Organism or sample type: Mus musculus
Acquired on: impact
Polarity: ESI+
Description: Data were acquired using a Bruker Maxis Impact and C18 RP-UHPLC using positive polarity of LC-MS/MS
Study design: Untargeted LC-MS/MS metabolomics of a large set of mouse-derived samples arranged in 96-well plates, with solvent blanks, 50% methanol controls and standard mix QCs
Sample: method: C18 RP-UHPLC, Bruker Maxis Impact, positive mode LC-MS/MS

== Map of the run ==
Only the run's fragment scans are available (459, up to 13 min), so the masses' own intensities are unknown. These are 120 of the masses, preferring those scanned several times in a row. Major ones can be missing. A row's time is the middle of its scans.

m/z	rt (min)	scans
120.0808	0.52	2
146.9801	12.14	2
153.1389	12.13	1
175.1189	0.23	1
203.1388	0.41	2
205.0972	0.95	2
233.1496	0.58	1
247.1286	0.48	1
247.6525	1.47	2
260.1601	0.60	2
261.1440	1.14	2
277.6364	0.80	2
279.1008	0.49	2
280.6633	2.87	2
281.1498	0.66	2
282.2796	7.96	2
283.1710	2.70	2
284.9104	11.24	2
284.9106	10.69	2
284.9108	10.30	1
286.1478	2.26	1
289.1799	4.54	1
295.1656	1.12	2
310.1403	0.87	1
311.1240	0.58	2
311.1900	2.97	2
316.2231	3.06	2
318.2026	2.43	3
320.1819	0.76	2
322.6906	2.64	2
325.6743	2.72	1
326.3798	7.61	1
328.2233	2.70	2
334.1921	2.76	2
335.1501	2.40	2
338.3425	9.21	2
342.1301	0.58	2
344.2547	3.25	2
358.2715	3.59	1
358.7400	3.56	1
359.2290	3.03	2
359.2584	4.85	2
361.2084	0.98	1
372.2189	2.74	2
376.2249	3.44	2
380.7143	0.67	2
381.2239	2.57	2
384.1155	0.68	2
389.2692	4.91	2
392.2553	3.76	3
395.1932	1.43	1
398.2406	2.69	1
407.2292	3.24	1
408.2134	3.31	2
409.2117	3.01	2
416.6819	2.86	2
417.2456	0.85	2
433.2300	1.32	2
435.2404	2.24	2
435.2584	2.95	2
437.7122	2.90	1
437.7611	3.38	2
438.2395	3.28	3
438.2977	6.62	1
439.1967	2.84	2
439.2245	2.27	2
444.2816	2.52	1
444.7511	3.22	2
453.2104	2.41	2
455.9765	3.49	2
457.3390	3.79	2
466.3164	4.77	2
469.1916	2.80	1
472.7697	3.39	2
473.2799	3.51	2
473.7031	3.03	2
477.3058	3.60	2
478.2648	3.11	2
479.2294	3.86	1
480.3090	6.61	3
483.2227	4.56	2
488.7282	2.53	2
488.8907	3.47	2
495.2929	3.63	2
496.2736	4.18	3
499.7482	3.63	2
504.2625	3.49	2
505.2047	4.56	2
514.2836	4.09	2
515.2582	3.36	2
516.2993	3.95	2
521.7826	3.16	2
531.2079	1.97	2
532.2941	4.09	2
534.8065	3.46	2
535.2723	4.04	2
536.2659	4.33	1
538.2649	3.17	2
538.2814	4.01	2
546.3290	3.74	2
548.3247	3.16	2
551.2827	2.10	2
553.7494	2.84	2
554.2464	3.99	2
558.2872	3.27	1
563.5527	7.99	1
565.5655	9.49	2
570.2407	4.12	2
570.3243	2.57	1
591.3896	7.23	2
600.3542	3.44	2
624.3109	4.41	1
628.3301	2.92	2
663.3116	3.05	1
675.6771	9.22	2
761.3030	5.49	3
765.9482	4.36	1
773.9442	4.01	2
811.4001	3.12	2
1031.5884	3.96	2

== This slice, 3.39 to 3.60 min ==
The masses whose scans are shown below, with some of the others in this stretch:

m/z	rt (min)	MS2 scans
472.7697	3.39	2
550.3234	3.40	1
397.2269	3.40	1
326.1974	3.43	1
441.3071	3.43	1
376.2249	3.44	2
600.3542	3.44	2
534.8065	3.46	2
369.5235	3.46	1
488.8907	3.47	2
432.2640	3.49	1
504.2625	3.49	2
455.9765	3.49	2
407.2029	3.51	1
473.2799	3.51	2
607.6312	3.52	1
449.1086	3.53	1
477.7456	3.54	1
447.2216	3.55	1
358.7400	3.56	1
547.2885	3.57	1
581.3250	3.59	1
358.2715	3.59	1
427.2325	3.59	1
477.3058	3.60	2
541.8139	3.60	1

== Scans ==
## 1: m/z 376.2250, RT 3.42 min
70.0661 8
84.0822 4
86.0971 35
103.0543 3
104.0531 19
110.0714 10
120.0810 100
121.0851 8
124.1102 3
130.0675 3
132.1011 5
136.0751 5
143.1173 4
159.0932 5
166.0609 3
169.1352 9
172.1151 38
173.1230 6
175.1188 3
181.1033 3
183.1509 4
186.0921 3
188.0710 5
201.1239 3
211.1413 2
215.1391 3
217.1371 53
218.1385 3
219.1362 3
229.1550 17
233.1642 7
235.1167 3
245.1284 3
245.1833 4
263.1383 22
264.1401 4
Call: Tentative composition C17H34N3O4S+. A better scan would help confirm this.
Assigned peaks: 86.0971 = C5H12N+; 104.0531 = C4H10NS+; 110.0714 = C5H8N3+; 132.1011 = C6H14NO2+; 136.0751 = C8H10NO+; 172.1151 = C9H18NS+; 188.0710 = C11H10NO2+; 217.1371 = C10H21N2OS+ (loss of C7H13NO3); 229.1550 = C11H21N2O3+ (loss of C6H13NOS); 233.1642 = C14H21N2O+

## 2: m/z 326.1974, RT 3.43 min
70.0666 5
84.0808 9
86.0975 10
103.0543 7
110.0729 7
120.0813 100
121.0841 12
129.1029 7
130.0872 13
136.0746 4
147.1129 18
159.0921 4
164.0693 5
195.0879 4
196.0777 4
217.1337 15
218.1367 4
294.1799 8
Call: Tentative formulas, best first: C17H28NO5+, score 0.18. By mass alone: 147.1129 C6H15N2O2+, 103.0543 C8H7+, 84.0808 C5H10N+.

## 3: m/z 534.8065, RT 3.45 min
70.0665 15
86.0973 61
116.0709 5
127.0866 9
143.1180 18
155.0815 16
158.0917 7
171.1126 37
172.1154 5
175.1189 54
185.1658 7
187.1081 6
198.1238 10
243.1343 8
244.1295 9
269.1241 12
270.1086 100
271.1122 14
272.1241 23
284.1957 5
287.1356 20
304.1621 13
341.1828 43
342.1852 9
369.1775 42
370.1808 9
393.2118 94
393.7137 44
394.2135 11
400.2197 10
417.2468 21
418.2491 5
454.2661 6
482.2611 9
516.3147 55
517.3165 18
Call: By mass alone: 171.1126 C8H15N2O2+, 158.0917 C6H12N3O2+, 155.0815 C7H11N2O2+, 143.1180 C7H15N2O+, 127.0866 C6H11N2O+, 116.0709 C5H10NO2+.

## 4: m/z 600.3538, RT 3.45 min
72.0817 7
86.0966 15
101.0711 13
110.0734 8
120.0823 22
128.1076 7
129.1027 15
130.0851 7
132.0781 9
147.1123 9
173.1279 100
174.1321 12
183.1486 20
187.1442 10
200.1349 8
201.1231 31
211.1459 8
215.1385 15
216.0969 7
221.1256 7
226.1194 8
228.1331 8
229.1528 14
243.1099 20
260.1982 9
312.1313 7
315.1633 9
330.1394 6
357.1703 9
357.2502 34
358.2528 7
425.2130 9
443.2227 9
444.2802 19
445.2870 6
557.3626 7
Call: By mass alone: 147.1123 C6H15N2O2+, 128.1076 C7H14NO+, 101.0711 C4H9N2O+, 86.0966 C5H12N+. Commonly read as 86.0966 (leucine or isoleucine immonium), though other structures fit.

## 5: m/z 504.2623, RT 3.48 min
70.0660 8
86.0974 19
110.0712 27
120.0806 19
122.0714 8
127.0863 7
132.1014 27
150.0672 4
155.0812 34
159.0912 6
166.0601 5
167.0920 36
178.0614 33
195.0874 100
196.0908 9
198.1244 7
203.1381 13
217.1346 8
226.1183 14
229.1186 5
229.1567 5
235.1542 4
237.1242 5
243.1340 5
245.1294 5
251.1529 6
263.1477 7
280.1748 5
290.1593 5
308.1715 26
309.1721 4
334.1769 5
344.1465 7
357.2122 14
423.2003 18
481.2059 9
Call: By mass alone: 159.0912 C10H11N2+, 155.0812 C7H11N2O2+, 127.0863 C6H11N2O+, 110.0712 C5H8N3+. Commonly read as 110.0712 (histidine immonium), though other structures fit.

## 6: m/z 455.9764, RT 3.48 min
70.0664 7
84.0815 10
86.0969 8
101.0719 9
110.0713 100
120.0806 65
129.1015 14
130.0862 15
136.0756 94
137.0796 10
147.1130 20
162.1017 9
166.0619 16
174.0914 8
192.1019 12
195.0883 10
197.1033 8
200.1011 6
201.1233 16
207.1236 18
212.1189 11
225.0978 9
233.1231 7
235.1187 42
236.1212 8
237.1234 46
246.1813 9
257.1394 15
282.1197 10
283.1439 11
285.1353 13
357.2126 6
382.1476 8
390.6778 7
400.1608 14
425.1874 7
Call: By mass alone: 162.1017 C9H12N3+, 147.1130 C6H15N2O2+, 136.0756 C8H10NO+, 130.0862 C6H12NO2+, 110.0713 C5H8N3+, 86.0969 C5H12N+. Commonly read as 136.0756 (tyrosine immonium), 110.0713 (histidine immonium), though other structures fit.

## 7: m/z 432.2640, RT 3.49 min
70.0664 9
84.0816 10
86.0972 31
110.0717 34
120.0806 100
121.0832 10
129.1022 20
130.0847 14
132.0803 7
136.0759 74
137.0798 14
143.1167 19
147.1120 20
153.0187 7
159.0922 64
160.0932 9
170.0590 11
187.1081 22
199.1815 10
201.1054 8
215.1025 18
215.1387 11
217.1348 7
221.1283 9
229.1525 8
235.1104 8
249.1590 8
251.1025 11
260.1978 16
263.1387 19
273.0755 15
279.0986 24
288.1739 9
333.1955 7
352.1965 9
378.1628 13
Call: By mass alone: 159.0922 C10H11N2+, 147.1120 C6H15N2O2+, 136.0759 C8H10NO+, 132.0803 C9H10N+. Commonly read as 159.0922 (tryptophan immonium), 136.0759 (tyrosine immonium), though other structures fit.

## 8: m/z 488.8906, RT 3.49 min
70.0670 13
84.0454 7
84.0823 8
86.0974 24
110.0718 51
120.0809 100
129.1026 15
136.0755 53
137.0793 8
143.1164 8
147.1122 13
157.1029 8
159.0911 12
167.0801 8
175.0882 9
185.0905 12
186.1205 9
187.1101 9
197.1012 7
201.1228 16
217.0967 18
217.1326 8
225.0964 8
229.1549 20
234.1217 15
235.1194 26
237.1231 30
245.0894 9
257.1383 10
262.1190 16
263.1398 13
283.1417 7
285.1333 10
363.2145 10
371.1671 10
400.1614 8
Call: By mass alone: 159.0911 C10H11N2+, 147.1122 C6H15N2O2+, 136.0755 C8H10NO+. Commonly read as 136.0755 (tyrosine immonium), though other structures fit.

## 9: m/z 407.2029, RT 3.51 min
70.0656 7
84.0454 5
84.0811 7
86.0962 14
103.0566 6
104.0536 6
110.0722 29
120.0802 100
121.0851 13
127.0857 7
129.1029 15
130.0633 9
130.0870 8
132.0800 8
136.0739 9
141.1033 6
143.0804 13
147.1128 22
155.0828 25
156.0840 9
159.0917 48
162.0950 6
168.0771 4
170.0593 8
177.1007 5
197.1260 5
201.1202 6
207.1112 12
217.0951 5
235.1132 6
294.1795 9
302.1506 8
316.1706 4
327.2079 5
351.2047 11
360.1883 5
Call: By mass alone: 159.0917 C10H11N2+, 147.1128 C6H15N2O2+, 132.0800 C9H10N+, 86.0962 C5H12N+, 84.0811 C5H10N+, 70.0656 C4H8N+. Commonly read as 159.0917 (tryptophan immonium), though other structures fit.

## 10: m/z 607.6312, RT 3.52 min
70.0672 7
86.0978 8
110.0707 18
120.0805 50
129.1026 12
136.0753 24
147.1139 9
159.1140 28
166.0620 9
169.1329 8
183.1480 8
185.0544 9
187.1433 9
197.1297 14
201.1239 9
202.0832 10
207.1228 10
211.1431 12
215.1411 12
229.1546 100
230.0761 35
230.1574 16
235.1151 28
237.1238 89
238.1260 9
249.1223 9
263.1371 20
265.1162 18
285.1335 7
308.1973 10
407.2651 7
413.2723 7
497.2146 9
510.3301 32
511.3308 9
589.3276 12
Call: By mass alone: 110.0707 C5H8N3+. Commonly read as 110.0707 (histidine immonium), though other structures fit.

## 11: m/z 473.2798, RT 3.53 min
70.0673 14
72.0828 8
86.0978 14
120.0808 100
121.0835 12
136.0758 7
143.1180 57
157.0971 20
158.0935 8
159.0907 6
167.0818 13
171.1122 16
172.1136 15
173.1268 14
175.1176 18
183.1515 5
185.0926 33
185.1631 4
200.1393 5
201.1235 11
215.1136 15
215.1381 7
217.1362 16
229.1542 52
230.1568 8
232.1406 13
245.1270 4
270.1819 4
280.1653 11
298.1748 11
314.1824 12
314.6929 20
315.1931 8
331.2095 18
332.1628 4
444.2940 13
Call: Likely formula C22H40N4O5S ([M+H]+, ion C22H41N4O5S+). A better scan would help confirm this.
Assigned peaks: 136.0758 = C8H10NO+; 143.1180 = C7H15N2O+; 157.0971 = C7H13N2O2+; 159.0907 = C10H11N2+; 167.0818 = C8H11N2O2+; 171.1122 = C8H15N2O2+; 185.0926 = C8H13N2O3+; 200.1393 = C9H18N3O2+; 201.1235 = C9H17N2O3+; 215.1136 = C8H15N4O3+; 215.1381 = C10H19N2O3+; 217.1362 = C10H21N2OS+; 229.1542 = C11H21N2O3+; 245.1270 = C14H17N2O2+; 280.1653 = C14H22N3O3+ (loss of C8H19NO2S); 314.1824 = C15H26N2O5+•; 332.1628 = C14H26N3O4S+ (loss of C8H15NO)

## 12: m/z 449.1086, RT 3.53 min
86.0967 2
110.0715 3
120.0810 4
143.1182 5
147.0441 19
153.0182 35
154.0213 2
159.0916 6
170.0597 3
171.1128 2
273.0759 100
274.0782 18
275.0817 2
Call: Ion formula C21H21O11+; adduct and structure open. A better scan would help confirm this.
Assigned peaks: 147.0441 = C9H7O2+; 153.0182 = C7H5O4+; 273.0759 = C15H13O5+ (loss of C6H8O6)

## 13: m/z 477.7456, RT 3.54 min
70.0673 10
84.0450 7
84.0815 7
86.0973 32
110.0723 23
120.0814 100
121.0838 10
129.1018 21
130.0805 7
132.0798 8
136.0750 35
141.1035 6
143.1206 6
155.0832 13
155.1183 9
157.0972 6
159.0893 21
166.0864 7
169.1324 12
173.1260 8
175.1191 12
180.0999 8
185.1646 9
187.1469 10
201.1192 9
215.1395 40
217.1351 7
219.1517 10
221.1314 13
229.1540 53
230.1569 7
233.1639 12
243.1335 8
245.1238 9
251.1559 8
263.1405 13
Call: By mass alone: 166.0864 C9H12NO2+, 157.0972 C7H13N2O2+, 155.1183 C8H15N2O+, 84.0450 C4H6NO+.

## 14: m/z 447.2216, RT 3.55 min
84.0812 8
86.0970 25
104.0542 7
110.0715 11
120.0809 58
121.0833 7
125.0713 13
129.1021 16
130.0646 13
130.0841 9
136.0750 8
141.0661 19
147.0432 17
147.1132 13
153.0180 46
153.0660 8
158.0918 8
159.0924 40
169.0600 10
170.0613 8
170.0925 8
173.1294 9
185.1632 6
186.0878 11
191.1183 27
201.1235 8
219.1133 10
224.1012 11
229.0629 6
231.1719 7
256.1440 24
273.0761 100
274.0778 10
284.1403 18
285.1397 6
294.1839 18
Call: By mass alone: 169.0600 C7H9N2O3+, 158.0918 C6H12N3O2+, 153.0660 C7H9N2O2+, 141.0661 C6H9N2O2+, 130.0646 C9H8N+, 125.0713 C6H9N2O+, 86.0970 C5H12N+, 84.0812 C5H10N+. Commonly read as 86.0970 (leucine or isoleucine immonium), though other structures fit.

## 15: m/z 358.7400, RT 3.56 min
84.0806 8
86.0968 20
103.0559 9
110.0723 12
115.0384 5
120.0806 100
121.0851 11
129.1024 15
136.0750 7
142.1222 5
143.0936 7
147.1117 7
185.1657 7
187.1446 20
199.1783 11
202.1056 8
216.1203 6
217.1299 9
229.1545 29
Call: By mass alone: 86.0968 C5H12N+, 84.0806 C5H10N+. Commonly read as 86.0968 (leucine or isoleucine immonium), though other structures fit.

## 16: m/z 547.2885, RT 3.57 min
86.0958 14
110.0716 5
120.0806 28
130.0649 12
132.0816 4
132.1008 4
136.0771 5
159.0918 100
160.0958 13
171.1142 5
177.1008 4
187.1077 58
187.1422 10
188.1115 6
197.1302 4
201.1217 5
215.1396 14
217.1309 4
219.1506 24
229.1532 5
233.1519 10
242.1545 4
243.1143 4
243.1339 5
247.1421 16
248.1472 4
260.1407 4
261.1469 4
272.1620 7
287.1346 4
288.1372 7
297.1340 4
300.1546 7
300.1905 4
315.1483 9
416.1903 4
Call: Likely formula C26H38N6O7 ([M+H]+, ion C26H39N6O7+).
Assigned peaks: 86.0958 = C5H12N+; 110.0716 = C5H8N3+; 130.0649 = C9H8N+; 132.0816 = C9H10N+; 159.0918 = C10H11N2+; 187.1077 = C8H15N2O3+; 215.1396 = C10H19N2O3+; 242.1545 = C16H20NO+; 288.1372 = C20H18NO+; 300.1546 = C13H22N3O5+; 300.1905 = C14H26N3O4+

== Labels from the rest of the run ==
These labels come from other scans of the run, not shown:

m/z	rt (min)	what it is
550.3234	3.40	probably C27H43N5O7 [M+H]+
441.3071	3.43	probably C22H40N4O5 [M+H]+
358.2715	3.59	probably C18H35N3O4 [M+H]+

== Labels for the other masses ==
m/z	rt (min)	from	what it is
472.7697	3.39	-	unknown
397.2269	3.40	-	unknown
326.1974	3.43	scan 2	unknown
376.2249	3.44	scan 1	tentatively C17H34N3O4S+
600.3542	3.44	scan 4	unknown
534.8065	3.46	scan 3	unknown
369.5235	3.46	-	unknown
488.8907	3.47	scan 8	unknown
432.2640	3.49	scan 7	unknown
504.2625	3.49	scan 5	unknown
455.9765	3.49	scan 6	unknown
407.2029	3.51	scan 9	unknown
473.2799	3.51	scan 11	probably C22H40N4O5S [M+H]+
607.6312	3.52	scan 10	unknown
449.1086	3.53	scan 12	probably C21H21O11+
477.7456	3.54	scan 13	unknown
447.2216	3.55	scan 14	unknown
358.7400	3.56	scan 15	unknown
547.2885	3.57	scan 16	probably C26H38N6O7 [M+H]+
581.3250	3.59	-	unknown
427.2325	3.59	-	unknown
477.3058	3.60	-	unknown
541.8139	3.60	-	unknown